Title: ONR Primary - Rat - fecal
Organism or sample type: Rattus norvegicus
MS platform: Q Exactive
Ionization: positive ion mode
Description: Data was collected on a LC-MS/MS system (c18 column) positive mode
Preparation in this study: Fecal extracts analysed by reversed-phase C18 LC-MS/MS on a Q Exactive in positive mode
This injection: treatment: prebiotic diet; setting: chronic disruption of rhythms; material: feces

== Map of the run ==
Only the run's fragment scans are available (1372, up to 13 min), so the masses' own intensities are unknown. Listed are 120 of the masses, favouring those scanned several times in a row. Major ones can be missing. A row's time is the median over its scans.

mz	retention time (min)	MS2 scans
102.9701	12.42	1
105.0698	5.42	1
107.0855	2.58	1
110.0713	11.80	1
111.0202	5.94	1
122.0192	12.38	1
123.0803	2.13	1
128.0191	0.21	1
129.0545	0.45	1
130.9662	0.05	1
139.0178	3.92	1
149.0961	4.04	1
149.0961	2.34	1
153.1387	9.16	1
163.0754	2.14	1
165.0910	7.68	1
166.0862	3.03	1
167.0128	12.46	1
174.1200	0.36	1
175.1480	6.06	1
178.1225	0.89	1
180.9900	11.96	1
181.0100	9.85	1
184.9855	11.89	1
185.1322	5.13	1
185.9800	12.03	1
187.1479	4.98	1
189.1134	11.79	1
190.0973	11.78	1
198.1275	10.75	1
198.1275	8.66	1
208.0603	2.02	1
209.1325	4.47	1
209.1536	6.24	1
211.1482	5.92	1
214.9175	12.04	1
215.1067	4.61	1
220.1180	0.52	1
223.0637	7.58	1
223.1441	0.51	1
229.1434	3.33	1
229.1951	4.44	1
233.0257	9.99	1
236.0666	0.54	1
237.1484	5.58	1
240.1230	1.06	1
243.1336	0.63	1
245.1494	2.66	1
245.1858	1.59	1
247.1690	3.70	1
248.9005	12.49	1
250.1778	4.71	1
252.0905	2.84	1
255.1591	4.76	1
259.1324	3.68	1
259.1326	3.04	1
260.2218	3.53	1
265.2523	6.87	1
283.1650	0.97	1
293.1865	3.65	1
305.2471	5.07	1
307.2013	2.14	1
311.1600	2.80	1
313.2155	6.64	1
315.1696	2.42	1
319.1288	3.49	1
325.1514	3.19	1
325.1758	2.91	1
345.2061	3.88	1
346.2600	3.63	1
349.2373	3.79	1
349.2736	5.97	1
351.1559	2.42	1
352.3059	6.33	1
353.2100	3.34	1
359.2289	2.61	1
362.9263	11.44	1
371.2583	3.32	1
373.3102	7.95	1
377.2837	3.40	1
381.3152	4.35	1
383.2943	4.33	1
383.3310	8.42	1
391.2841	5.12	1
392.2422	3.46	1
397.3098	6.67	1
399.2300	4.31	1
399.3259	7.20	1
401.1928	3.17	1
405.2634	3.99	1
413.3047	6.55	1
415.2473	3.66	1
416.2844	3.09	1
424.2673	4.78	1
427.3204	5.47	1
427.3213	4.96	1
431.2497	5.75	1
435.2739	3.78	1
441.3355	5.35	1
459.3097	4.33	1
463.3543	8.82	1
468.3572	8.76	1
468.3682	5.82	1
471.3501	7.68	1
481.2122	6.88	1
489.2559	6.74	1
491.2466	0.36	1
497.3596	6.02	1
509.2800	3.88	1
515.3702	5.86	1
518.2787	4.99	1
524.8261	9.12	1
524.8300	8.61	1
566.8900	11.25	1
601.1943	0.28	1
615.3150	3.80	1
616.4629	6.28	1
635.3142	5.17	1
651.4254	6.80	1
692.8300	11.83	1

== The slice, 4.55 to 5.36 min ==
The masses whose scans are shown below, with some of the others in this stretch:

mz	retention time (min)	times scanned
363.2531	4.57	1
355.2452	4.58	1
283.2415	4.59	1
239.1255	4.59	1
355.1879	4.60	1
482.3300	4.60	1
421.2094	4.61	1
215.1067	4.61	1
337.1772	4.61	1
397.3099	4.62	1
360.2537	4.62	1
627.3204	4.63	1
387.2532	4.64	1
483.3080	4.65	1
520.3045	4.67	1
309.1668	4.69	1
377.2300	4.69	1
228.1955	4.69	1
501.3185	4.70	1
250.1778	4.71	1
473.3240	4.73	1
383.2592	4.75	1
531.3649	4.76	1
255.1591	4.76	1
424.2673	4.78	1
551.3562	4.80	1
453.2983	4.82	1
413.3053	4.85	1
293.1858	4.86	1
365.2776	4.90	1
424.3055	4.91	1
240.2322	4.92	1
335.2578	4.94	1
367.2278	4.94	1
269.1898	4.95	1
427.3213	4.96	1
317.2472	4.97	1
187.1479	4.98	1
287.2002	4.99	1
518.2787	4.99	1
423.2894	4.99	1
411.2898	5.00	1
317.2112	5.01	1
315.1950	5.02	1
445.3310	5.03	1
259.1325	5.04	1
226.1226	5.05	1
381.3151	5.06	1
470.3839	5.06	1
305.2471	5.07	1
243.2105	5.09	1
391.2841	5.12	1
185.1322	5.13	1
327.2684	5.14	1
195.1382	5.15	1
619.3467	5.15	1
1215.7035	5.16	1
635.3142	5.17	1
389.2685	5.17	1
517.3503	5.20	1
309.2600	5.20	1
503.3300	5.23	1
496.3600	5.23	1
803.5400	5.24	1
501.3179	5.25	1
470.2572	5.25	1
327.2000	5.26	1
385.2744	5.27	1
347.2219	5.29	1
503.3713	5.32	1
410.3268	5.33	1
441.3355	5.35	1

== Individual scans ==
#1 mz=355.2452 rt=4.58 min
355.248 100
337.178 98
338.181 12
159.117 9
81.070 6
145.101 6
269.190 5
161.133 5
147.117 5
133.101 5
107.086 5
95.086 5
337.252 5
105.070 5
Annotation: By mass alone: 161.133 C12H17+, 159.117 C12H15+, 147.117 C11H15+, 145.101 C11H13+, 81.070 C6H9+.

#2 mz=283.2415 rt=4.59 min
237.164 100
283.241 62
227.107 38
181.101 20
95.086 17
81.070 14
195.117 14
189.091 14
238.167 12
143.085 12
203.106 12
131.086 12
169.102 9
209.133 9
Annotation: Ion formula probably C21H31+. The call may need more than this one scan. Some main peaks are unassigned, so the spectrum may be mixed.

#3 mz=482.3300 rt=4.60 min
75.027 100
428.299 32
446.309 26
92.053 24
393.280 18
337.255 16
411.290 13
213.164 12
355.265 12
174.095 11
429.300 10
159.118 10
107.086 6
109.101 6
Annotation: Mass differences fit 2 H2O to 446.309, 3 H2O to 428.299. Tentatively CSCCNC(=O)CCC(C)C1CCC2C3C(O)C(O)C4CC(O)CCC4(C)C3CCC12C (C27H47NO4S, [M+H]+). (p = 0.54). Likely class: Steroids and steroid derivatives.
Candidates for C27H47NO4S [M+H]+, with the chance of each:
  CSCCNC(=O)CCC(C)C1CCC2C3C(O)C(O)C4CC(O)CCC4(C)C3CCC12C 54%
  CSCCNC(=O)CCC(C)C1CCC2C3C(O)CC4CC(O)CCC4(C)C3CC(O)C12C 17%
  other 29%

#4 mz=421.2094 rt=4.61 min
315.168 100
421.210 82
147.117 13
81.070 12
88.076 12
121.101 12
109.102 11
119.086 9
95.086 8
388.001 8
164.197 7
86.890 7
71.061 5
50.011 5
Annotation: Ion formula probably C23H30N2NaO4+. (p = 0.61)

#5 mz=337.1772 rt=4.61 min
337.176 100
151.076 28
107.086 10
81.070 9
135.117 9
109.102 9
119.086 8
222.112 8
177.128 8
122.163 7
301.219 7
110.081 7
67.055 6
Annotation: Ion formula probably C20H26NaO3+. This scan alone may not settle the call. (p = 0.84)

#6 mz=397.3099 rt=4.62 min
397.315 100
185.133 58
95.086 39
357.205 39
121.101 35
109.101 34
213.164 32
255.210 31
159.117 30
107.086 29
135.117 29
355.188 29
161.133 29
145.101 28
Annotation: By mass alone: 159.117 C12H15+, 121.101 C9H13+, 109.101 C8H13+, 107.086 C8H11+, 95.086 C7H11+.

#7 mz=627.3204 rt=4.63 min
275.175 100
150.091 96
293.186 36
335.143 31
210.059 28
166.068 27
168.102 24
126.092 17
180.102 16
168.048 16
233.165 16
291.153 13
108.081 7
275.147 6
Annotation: Ion formula probably C33H47N4O6S+. (p = 0.81)

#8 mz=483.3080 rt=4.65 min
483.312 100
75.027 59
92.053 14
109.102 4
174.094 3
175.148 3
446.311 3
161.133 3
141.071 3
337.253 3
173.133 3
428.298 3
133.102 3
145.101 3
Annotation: By mass alone: 161.133 C12H17+, 141.071 C11H9+, 109.102 C8H13+.

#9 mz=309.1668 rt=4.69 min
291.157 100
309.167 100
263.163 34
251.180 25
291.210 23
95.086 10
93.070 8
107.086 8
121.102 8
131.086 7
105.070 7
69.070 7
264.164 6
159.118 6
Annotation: Assigned ions: 291.157 C15H24NaO4+, 263.163 C14H24NaO3+. C15H26NaO5+; most likely C15H26O5 as [M+Na]+. No structure assigned. (p = 0.94)

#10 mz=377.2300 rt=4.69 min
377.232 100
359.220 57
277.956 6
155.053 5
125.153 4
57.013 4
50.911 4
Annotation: Mass differences fit H2O to 359.220. Ion formula probably C20H34NaO5+. (p = 0.84)

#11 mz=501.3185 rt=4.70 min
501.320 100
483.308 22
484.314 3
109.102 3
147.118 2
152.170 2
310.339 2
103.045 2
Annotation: Mass differences fit H2O to 483.308. Fragment formulas: 483.308 C28H44NaO5+, 147.118 C11H15+, 109.102 C8H13+. Ion formula probably C28H46NaO6+. (p = 0.87). Likely class: Steroids and steroid derivatives.
Candidates for C28H46O6 [M+Na]+, with the chance of each:
  CC(C)C(C)CC(O)C(C)(O)C1CCC2(O)C3=CC(=O)C4CC(O)C(O)CC4(C)C3CCC12C 26%
  CC1C(=O)C2CC(O)C(O)CC2(C)C2CCC3(C)C(=C12)CCC3C(C)(O)C(O)CCC(C)(C)O 10%
  CC(C)C(C)CC(O)C(C)C1CCC2(O)C3=CC(=O)C4(O)CC(O)C(O)CC4(C)C3CCC12C 4%
  other 60%

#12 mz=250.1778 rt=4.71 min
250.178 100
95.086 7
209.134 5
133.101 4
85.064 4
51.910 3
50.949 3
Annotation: C13H25NNaO2+; most likely C13H25NO2 as [M+Na]+. No structure assigned. Another ion of the same compound would help confirm this. (p = 0.80)

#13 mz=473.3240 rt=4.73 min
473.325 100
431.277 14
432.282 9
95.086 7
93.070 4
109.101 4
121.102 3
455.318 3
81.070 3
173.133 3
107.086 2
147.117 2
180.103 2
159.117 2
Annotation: Mass differences fit C3H6 to 431.277. Fragment formulas: 431.277 C24H40NaO5+, 95.086 C7H11+. Ion formula probably C27H46NaO5+. (p = 0.54)

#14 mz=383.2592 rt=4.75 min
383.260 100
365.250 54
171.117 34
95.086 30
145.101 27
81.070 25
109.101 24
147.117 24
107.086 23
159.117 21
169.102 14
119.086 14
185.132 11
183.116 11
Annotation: Mass differences fit H2O to 365.250. The ion is C25H35O3+. (p = 0.97)

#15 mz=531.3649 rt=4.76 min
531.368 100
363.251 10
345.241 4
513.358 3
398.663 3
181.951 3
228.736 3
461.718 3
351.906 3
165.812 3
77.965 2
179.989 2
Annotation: Ion formula probably C30H52NaO6+.

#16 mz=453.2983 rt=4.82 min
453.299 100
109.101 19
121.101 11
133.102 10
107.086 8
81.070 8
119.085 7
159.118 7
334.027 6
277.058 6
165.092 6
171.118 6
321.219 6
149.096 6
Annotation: The ion is C27H42NaO4+. Another ion of the same compound would help confirm this. (p = 0.96)

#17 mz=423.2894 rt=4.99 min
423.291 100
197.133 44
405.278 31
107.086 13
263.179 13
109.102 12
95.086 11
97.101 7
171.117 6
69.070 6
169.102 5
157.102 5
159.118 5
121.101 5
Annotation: The ion is C28H39O3+. (p = 0.99)

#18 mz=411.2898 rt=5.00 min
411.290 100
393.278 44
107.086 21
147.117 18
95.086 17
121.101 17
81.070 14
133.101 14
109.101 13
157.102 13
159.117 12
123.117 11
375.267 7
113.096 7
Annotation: The ion is C27H39O3+. (p = 0.99) Likely class: Steroids and steroid derivatives.

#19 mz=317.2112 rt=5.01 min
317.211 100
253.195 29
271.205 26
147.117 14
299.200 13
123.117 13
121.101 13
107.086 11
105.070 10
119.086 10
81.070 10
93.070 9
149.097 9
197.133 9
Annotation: The ion is C20H29O3+. (p = 1.00)

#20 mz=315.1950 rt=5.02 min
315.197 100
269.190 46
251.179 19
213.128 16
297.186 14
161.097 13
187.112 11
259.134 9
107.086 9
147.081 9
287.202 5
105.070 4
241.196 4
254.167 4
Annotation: Assigned product ions: 297.186 C20H25O2+, 269.190 C19H25O+, 251.179 C19H23+, 213.128 C15H17O+. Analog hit: 7-hydroxy-1,4a-dimethyl-9-oxo-7-propan-2-yl-2,3,4,4b,5,6,10,10a-octahydrophenanthrene-1-carboxylic acid | CC(C)C1(O)C=C2C(=O)CC3C(C)(C(=O)O)CCCC3(C)C2CC1 | [M+H-H2O]+ | delta -2.0157 | -H2. Ion formula C20H27O3+. The link is tentative.

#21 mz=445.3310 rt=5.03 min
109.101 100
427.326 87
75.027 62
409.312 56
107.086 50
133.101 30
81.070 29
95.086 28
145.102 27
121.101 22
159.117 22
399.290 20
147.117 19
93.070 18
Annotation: The ion is C28H45O4+. (p = 0.99) Likely class: Steroids and steroid derivatives.

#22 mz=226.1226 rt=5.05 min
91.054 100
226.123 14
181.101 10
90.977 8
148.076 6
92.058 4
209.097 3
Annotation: The ion is C15H16NO+. (p = 1.00)

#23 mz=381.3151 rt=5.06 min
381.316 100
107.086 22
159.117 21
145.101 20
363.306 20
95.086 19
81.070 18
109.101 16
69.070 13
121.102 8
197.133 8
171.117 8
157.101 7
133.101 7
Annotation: The ion is C27H41O+. (p = 1.00) Likely class: Steroids and steroid derivatives.

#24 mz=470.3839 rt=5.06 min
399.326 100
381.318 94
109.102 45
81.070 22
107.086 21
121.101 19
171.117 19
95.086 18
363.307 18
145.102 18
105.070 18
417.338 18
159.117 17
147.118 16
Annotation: C27H52NO5+; most likely C27H48O5 as [M+NH4]+. No structure assigned. (p = 0.97). Likely class: Steroids and steroid derivatives.
Candidates for C27H48O5 [M+NH4]+, with the chance of each:
  5beta-Bufol, CC(CCCC(C)(O)CO)C1CCC2C3C(O)CC4CC(O)CCC4(C)C3CC(O)C12C 9%
  5alpha-cholestan-3beta,6alpha,8beta,15alpha,24S-triol, CC(C)C(O)CCC(C)C1CC(O)C2C1(C)CCC1C3(C)CCC(O)CC3C(O)CC12O 6%
  other 85%

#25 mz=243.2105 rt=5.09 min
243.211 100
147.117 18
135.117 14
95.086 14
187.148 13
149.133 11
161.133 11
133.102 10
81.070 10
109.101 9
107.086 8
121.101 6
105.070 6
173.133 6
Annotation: The ion is C18H27+. (p = 1.00)

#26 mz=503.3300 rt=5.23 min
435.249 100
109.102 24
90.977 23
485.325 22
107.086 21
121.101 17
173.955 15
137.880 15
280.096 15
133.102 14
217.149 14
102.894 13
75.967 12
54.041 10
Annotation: By mass alone: 133.102 C10H13+, 121.101 C9H13+, 109.102 C8H13+, 107.086 C8H11+.

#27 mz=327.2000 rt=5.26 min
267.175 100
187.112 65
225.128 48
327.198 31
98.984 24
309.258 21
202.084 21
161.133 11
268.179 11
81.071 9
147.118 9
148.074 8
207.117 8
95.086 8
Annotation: By mass alone: 161.133 C12H17+, 95.086 C7H11+, 81.071 C6H9+.

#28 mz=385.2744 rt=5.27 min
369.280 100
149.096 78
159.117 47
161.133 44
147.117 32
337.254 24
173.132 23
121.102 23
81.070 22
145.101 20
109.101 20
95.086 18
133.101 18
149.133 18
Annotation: The ion is C25H37O3+. (p = 0.90).
Candidates for C25H38O4 [M+H-H2O]+, with the chance of each:
  COC(=O)CCC(C)C1CCC2C3C(=O)CC4C5OC5CCC4(C)C3CCC12C 6%
  5beta-Cholanic acid 3,7-dione methyl ester, COC(=O)CCC(C)C1CCC2C3C(=O)CC4CC(=O)CCC4(C)C3CCC12C 5%
  Methyl 3,6-dioxo-5beta-cholan-24-oate, COC(=O)CCC(C)C1CCC2C3CC(=O)C4CC(=O)CCC4(C)C3CCC12C 4%
  other 85%

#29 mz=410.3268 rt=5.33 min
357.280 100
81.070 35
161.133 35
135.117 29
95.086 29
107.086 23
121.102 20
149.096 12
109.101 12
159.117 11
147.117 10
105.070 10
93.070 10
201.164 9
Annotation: Peaks explained: 357.280 C24H37O2+, 81.070 C6H9+. The ion is C24H44NO4+. (p = 1.00) Likely class: Steroids and steroid derivatives.

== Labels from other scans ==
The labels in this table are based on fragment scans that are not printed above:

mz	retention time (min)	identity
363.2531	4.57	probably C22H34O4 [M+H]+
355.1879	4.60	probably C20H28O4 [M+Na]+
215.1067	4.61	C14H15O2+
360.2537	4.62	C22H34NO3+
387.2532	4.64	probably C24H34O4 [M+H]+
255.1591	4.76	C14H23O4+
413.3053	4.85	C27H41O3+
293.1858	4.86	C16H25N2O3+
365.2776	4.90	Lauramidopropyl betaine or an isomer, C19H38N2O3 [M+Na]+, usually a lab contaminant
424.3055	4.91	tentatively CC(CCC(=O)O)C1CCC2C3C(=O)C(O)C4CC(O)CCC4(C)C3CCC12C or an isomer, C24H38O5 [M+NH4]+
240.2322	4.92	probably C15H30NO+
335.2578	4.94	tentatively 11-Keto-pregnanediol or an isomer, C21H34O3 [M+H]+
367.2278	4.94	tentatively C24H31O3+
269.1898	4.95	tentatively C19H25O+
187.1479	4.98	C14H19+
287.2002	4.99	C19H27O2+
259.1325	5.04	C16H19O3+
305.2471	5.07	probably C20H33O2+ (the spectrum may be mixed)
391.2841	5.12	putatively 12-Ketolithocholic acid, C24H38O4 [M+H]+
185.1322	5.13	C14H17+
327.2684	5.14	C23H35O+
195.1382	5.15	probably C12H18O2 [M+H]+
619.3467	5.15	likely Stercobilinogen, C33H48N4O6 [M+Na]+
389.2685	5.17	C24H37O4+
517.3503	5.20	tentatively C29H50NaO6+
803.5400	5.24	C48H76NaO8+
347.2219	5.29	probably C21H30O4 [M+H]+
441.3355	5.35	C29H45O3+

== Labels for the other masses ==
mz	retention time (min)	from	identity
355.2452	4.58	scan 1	unknown
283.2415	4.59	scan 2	tentatively C21H31+ (the spectrum may be mixed)
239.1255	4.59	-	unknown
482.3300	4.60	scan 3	tentatively CSCCNC(=O)CCC(C)C1CCC2C3C(O)C(O)C4CC(O)CCC4(C)C3CCC12C, C27H47NO4S [M+H]+
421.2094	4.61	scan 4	tentatively C23H30N2NaO4+
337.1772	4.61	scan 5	tentatively C20H26NaO3+
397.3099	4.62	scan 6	unknown
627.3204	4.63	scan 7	tentatively C33H47N4O6S+
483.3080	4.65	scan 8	unknown
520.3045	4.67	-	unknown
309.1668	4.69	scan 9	probably C15H26O5 [M+Na]+
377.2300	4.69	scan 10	tentatively C20H34NaO5+
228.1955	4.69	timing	probably [M+H]+ of the molecule that gives 250.1778 (C13H25NO2)
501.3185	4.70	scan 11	tentatively C28H46NaO6+
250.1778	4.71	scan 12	probably C13H25NO2 [M+Na]+
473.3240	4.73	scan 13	tentatively C27H46NaO5+
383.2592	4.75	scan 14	C25H35O3+
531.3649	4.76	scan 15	tentatively C30H52NaO6+
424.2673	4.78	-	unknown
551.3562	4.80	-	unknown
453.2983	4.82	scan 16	probably C27H42NaO4+
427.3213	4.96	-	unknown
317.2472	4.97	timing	probably [M+H-H2O]+ of the molecule that gives 335.2578 (tentatively 11-Keto-pregnanediol or an isomer)
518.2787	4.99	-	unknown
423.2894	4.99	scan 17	C28H39O3+
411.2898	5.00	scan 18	C27H39O3+
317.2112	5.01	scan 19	C20H29O3+
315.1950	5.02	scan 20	C20H27O3+
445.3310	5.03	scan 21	C28H45O4+
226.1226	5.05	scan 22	C15H16NO+
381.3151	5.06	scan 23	C27H41O+
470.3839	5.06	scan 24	probably C27H48O5 [M+NH4]+
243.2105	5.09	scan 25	C18H27+
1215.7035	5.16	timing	probably [2M+Na]+ of the molecule that gives 619.3467 (likely Stercobilinogen)
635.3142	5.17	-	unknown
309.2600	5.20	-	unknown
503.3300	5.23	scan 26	unknown
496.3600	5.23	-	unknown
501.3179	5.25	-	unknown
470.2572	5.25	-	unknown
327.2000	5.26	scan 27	unknown
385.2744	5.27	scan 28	C25H37O3+
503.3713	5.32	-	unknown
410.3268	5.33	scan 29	C24H44NO4+

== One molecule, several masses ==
- At 4.71 min, 2 masses probably come from one molecule, C13H25NO2: 250.1778 [M+Na]+ and 228.1955 [M+H]+.
- At 4.94 min, 2 masses probably come from one molecule, tentatively 11-Keto-pregnanediol or an isomer (C21H34O3): 335.2578 [M+H]+ and 317.2472 [M+H-H2O]+.
- At 5.15 min, 2 masses probably come from one molecule, likely Stercobilinogen (C33H48N4O6): 619.3467 [M+Na]+ and 1215.7035 [2M+Na]+.